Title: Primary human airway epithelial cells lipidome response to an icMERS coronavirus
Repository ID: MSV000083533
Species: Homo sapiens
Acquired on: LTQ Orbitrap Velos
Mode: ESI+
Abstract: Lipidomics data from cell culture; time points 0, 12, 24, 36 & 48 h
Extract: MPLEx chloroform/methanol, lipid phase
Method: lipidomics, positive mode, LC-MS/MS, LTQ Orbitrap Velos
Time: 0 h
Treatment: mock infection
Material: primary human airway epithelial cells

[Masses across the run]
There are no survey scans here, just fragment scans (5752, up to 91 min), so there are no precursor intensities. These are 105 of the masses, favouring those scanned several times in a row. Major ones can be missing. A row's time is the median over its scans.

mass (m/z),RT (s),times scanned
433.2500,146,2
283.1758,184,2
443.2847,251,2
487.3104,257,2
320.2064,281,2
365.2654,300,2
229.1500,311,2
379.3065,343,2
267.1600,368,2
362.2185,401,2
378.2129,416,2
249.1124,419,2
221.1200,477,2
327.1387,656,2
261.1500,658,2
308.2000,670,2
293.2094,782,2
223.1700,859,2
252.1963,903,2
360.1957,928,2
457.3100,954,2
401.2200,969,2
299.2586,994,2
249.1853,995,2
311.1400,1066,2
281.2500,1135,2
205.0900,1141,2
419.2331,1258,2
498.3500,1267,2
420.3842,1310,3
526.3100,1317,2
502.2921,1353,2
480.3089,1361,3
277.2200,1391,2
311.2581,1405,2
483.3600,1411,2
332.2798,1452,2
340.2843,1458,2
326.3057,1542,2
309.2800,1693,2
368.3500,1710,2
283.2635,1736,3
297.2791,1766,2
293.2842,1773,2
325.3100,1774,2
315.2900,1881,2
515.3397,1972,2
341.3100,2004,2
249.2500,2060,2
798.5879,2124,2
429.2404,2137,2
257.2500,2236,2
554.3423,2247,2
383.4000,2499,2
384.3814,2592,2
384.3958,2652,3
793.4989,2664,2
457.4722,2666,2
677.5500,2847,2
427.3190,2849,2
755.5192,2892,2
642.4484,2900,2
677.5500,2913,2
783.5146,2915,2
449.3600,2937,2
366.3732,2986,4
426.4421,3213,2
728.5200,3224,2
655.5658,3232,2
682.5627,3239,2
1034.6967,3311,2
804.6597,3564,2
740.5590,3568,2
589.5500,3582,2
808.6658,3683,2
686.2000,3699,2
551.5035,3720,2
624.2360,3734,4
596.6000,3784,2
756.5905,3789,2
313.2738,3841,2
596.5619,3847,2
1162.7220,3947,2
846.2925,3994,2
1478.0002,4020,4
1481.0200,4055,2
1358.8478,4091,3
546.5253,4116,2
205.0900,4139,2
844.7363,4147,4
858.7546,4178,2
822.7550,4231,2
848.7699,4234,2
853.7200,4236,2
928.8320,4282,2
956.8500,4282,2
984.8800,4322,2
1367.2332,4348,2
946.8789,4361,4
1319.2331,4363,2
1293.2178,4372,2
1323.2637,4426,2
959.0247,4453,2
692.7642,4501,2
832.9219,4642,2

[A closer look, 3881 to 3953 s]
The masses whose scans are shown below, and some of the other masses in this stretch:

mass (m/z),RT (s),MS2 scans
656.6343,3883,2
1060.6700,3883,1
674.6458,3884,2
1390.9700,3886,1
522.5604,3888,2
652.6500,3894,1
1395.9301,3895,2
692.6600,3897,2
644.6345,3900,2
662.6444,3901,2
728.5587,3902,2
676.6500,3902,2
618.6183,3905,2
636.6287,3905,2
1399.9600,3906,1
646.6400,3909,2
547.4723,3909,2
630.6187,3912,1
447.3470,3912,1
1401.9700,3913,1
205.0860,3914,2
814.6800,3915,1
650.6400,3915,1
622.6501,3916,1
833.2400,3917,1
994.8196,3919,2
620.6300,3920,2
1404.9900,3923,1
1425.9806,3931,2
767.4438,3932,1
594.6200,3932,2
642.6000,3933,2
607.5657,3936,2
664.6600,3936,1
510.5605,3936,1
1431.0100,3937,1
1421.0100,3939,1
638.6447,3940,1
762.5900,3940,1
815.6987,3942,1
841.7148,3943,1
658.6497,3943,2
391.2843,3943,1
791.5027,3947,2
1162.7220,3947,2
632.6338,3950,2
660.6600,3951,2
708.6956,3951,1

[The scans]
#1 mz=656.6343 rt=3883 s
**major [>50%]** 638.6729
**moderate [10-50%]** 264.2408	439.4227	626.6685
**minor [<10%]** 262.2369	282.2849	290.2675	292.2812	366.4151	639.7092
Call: Best ion formula, uncertain: C44H82NO2+. This scan alone may not settle the call. Some main peaks are unassigned, so the spectrum may be mixed.

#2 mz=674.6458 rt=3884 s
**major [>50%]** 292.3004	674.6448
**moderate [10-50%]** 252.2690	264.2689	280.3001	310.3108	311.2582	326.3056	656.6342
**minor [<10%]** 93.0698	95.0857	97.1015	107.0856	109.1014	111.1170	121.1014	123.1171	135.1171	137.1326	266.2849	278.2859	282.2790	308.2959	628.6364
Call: [M+H]+ of Cer 44:3;O2, C44H83NO3 (rule-based lipid annotation).
Assigned peaks:
  m/z 674.6448 C44H84NO3+ (precursor)
  m/z 656.6342 C44H82NO2+ (loss of H2O)
  m/z 326.3056 C20H40NO2+
  m/z 311.2582 C19H35O3+
  m/z 310.3108 C20H40NO+
  m/z 308.2959 C20H38NO+
  m/z 292.3004 C20H38N+
  m/z 282.2790 C18H36NO+
  m/z 280.3001 C19H38N+
  m/z 264.2689 C18H34N+
  m/z 252.2690 C17H34N+
  m/z 123.1171 C9H15+
  m/z 121.1014 C9H13+
  m/z 109.1014 C8H13+
  m/z 97.1015 C7H13+
  m/z 95.0857 C7H11+

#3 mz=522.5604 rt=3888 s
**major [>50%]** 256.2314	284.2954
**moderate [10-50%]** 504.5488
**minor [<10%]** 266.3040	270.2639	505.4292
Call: Best ion formula, uncertain: C35H72NO+. Confidence 0.86.
Assigned peaks:
  m/z 504.5488 C35H70N+ (loss of H2O)
  m/z 284.2954 C18H38NO+
Candidates for C35H71NO [M+H]+, with the chance of each:
  N-heptadecyloctadecanamide, CCCCCCCCCCCCCCCCCNC(=O)CCCCCCCCCCCCCCCCC 0.20
  something else 0.80

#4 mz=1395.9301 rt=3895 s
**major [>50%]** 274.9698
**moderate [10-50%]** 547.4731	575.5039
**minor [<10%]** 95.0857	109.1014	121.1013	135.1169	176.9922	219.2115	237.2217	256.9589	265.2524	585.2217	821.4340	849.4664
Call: C75H138NaO17P2+; most likely C75H138O17P2 as [M+Na]+. No structure assigned. Confidence 0.82.
Assigned peaks:
  m/z 274.9698 C3H10NaO9P2+
  m/z 256.9589 C3H8NaO8P2+
  m/z 237.2217 C16H29O+
  m/z 135.1169 C10H15+
  m/z 121.1013 C9H13+
  m/z 95.0857 C7H11+

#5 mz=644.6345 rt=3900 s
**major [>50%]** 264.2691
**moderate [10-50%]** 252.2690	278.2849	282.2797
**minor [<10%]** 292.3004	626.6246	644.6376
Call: Ion formula C43H82NO2+; adduct and structure open. Confidence 0.99. Likely class: Sphingolipids.
Assigned peaks:
  m/z 644.6376 C43H82NO2+ (precursor)
  m/z 292.3004 C20H38N+
  m/z 282.2797 C18H36NO+
  m/z 278.2849 C19H36N+
  m/z 264.2691 C18H34N+
  m/z 252.2690 C17H34N+

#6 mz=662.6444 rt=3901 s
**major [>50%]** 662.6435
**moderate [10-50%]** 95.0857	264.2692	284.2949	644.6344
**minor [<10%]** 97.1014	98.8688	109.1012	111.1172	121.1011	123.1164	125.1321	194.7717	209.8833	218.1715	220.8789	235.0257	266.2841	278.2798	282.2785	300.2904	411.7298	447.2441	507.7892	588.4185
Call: Lipid: Cer 18:1;O2/25:1 (C43H83NO3, [M+H]+).
Assigned peaks:
  m/z 662.6435 C43H84NO3+ (precursor)
  m/z 644.6344 C43H82NO2+ (loss of H2O)
  m/z 300.2904 C18H38NO2+
  m/z 284.2949 C18H38NO+
  m/z 282.2785 C18H36NO+
  m/z 266.2841 C18H36N+
  m/z 264.2692 C18H34N+
  m/z 125.1321 C9H17+
  m/z 123.1164 C9H15+
  m/z 121.1011 C9H13+
  m/z 111.1172 C8H15+
  m/z 109.1012 C8H13+
  m/z 97.1014 C7H13+
  m/z 95.0857 C7H11+

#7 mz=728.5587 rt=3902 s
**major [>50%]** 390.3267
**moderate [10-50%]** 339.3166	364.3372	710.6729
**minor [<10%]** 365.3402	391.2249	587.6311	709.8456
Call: Ion formula C41H79NO7P+; adduct and structure open. This scan alone may not settle the call. Confidence 0.98.

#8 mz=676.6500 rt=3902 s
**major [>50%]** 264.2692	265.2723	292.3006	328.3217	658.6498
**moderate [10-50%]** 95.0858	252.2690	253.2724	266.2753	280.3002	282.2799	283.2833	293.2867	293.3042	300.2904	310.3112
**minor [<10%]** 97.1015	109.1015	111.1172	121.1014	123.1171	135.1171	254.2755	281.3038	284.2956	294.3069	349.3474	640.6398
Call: Probably Cer 44:3;O2, C44H83NO3, as [M+H]+. What was isolated is the M+2 isotope of that ion. Confidence 0.89.

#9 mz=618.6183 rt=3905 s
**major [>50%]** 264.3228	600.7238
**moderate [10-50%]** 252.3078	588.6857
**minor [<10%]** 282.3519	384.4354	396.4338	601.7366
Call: Ion formula C41H80NO2+; adduct and structure open. This scan alone may not settle the call. Some main peaks are unassigned, so the spectrum may be mixed.

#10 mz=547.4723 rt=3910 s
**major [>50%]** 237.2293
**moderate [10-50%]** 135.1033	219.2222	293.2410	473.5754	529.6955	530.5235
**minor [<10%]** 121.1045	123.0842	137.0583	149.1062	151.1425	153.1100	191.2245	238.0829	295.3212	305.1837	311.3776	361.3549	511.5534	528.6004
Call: Ion formula C35H63O4+; adduct and structure open. This scan alone may not settle the call.

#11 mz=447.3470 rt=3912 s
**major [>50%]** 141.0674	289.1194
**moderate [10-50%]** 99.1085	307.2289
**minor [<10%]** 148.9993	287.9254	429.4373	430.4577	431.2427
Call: Best ion formula, uncertain: C28H47O4+. Some main peaks are unassigned, so the spectrum may be mixed.

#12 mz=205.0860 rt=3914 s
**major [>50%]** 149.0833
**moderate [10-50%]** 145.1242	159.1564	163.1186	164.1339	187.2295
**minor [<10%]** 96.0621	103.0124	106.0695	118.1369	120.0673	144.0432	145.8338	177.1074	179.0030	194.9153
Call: Best ion formula, uncertain: C12H13O3+. This scan alone may not settle the call. Some main peaks are unassigned, so the spectrum may be mixed.

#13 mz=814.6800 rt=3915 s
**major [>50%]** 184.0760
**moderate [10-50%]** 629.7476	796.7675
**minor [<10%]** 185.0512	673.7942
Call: Probably SM 41:3;O2, C46H89N2O6P, as [M+NH4]+. Confidence 0.82.
Assigned peaks:
  m/z 184.0760 C12H10NO+

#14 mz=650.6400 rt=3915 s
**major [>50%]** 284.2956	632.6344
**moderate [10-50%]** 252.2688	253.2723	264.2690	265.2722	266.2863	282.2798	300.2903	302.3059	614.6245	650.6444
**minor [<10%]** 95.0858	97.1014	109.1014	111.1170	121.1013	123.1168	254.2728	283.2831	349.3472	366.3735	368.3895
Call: A weak lead: Cer 42:1;O2, C42H83NO3, [M+H]+. Confidence 0.53.
Assigned peaks:
  m/z 650.6444 C42H84NO3+ (precursor)
  m/z 632.6344 C42H82NO2+ (loss of H2O)
  m/z 614.6245 C42H80NO+ (loss of 2 H2O)
  m/z 368.3895 C24H50NO+
  m/z 302.3059 C18H40NO2+
  m/z 300.2903 C18H38NO2+
  m/z 284.2956 C18H38NO+
  m/z 282.2798 C18H36NO+
  m/z 266.2863 C18H36N+
  m/z 264.2690 C18H34N+
  m/z 252.2688 C17H34N+
  m/z 109.1014 C8H13+
  m/z 97.1014 C7H13+
  m/z 95.0858 C7H11+

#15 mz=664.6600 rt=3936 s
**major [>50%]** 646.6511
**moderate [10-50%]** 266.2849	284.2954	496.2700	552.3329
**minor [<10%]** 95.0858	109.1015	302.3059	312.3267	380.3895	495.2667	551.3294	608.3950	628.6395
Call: A weak lead: Cer 43:1;O2, C43H85NO3, [M+H]+. Confidence 0.60.
Assigned peaks:
  m/z 646.6511 C43H84NO2+ (loss of H2O)
  m/z 628.6395 C43H82NO+ (loss of 2 H2O)
  m/z 302.3059 C18H40NO2+
  m/z 284.2954 C18H38NO+
  m/z 266.2849 C18H36N+

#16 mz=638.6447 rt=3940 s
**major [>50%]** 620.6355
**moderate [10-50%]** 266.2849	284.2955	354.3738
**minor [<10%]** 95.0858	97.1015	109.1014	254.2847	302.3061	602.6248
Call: Probably Cer 41:0;O2, C41H83NO3, as [M+H]+. Confidence 0.82.
Assigned peaks:
  m/z 620.6355 C41H82NO2+ (loss of H2O)
  m/z 602.6248 C41H80NO+ (loss of 2 H2O)
  m/z 354.3738 C23H48NO+
  m/z 302.3061 C18H40NO2+
  m/z 284.2955 C18H38NO+
  m/z 266.2849 C18H36N+
  m/z 95.0858 C7H11+

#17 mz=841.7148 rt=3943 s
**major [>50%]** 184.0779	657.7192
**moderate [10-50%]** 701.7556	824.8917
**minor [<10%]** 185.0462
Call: Best ion formula, uncertain: C49H98N2O6P+. Some main peaks are unassigned, so the spectrum may be mixed.

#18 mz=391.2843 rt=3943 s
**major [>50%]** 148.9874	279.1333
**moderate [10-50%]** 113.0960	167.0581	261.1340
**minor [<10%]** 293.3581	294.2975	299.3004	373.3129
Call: Best ion formula, uncertain: C24H39O4+. Some main peaks are unassigned, so the spectrum may be mixed.

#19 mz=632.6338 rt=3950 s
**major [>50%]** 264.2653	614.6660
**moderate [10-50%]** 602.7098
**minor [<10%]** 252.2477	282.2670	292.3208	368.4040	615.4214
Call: Ion formula C42H82NO2+; adduct and structure open. This scan alone may not settle the call. Some main peaks are unassigned, so the spectrum may be mixed.

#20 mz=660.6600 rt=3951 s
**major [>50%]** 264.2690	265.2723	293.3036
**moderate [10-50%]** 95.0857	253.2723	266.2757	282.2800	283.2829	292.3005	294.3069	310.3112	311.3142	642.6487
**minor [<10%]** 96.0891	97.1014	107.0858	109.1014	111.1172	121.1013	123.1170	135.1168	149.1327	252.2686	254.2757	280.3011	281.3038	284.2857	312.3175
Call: Losses from the precursor: H2O to 642.6487. Fragments with one fitting formula: 135.1168 C10H15+, 121.1013 C9H13+, 109.1014 C8H13+, 97.1014 C7H13+, 95.0857 C7H11+.

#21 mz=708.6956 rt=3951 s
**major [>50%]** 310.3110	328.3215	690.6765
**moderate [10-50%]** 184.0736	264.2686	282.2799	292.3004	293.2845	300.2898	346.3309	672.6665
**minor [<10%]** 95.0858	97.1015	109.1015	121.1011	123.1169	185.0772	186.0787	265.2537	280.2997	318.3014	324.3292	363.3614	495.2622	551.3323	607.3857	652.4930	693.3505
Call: Fragments with one fitting formula: 109.1015 C8H13+, 97.1015 C7H13+, 95.0858 C7H11+.

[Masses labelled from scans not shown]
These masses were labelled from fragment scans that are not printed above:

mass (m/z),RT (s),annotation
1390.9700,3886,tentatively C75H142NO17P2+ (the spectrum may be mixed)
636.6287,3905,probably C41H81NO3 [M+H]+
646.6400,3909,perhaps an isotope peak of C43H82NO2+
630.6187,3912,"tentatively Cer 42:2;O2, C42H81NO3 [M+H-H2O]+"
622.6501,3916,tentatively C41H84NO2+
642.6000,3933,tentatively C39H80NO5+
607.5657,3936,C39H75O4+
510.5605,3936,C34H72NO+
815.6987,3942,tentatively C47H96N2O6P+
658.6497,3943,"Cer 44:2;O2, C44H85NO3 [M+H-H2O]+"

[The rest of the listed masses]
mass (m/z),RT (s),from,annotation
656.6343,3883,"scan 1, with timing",probably [M+H-H2O]+ of the molecule that gives 674.6458 (Cer 44:3;O2)
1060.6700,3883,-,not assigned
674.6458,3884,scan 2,"Cer 44:3;O2, C44H83NO3 [M+H]+"
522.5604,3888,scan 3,tentatively C35H72NO+
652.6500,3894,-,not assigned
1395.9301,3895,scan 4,probably C75H138O17P2 [M+Na]+
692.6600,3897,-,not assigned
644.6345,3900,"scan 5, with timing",probably [M+H-H2O]+ of the molecule that gives 662.6444 (Cer 18:1;O2/25:1)
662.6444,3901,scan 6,"Cer 18:1;O2/25:1, C43H83NO3 [M+H]+"
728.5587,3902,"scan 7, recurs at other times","probably C41H79NO7P+ (perhaps background, or a peak's tail)"
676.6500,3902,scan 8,perhaps an isotope peak of C44H84NO3+
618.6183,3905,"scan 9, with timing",probably [M+H-H2O]+ of the molecule that gives 636.6287 (C41H81NO3)
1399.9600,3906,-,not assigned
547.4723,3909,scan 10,probably C35H63O4+
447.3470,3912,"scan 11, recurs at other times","tentatively C28H47O4+ (the spectrum may be mixed) (perhaps background, or a peak's tail)"
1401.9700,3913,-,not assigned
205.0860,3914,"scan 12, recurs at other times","tentatively C12H13O3+ (the spectrum may be mixed) (perhaps background, or a peak's tail)"
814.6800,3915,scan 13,"likely SM 41:3;O2, C46H89N2O6P [M+NH4]+"
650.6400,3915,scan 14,"tentatively Cer 42:1;O2, C42H83NO3 [M+H]+"
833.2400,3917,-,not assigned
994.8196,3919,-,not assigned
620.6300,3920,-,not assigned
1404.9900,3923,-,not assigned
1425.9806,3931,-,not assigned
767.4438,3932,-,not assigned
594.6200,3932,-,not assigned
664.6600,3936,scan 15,"tentatively Cer 43:1;O2, C43H85NO3 [M+H]+"
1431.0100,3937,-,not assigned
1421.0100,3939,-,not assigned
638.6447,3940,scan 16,"likely Cer 41:0;O2, C41H83NO3 [M+H]+"
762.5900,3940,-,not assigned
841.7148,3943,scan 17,tentatively C49H98N2O6P+ (the spectrum may be mixed)
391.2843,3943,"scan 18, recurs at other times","tentatively C24H39O4+ (the spectrum may be mixed) (perhaps background, or a peak's tail)"
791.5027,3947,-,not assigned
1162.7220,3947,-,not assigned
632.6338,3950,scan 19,probably C42H82NO2+ (the spectrum may be mixed)
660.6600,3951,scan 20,not assigned
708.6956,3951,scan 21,not assigned

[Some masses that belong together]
- At 3884 s, 2 masses probably come from one molecule, Cer 44:3;O2 (C44H83NO3): 674.6458 [M+H]+ and 656.6343 [M+H-H2O]+.
- At 3901 s, 2 masses probably come from one molecule, Cer 18:1;O2/25:1 (C43H83NO3): 662.6444 [M+H]+ and 644.6345 [M+H-H2O]+.
- At 3905 s, 2 masses probably come from one molecule, C41H81NO3: 636.6287 [M+H]+ and 618.6183 [M+H-H2O]+.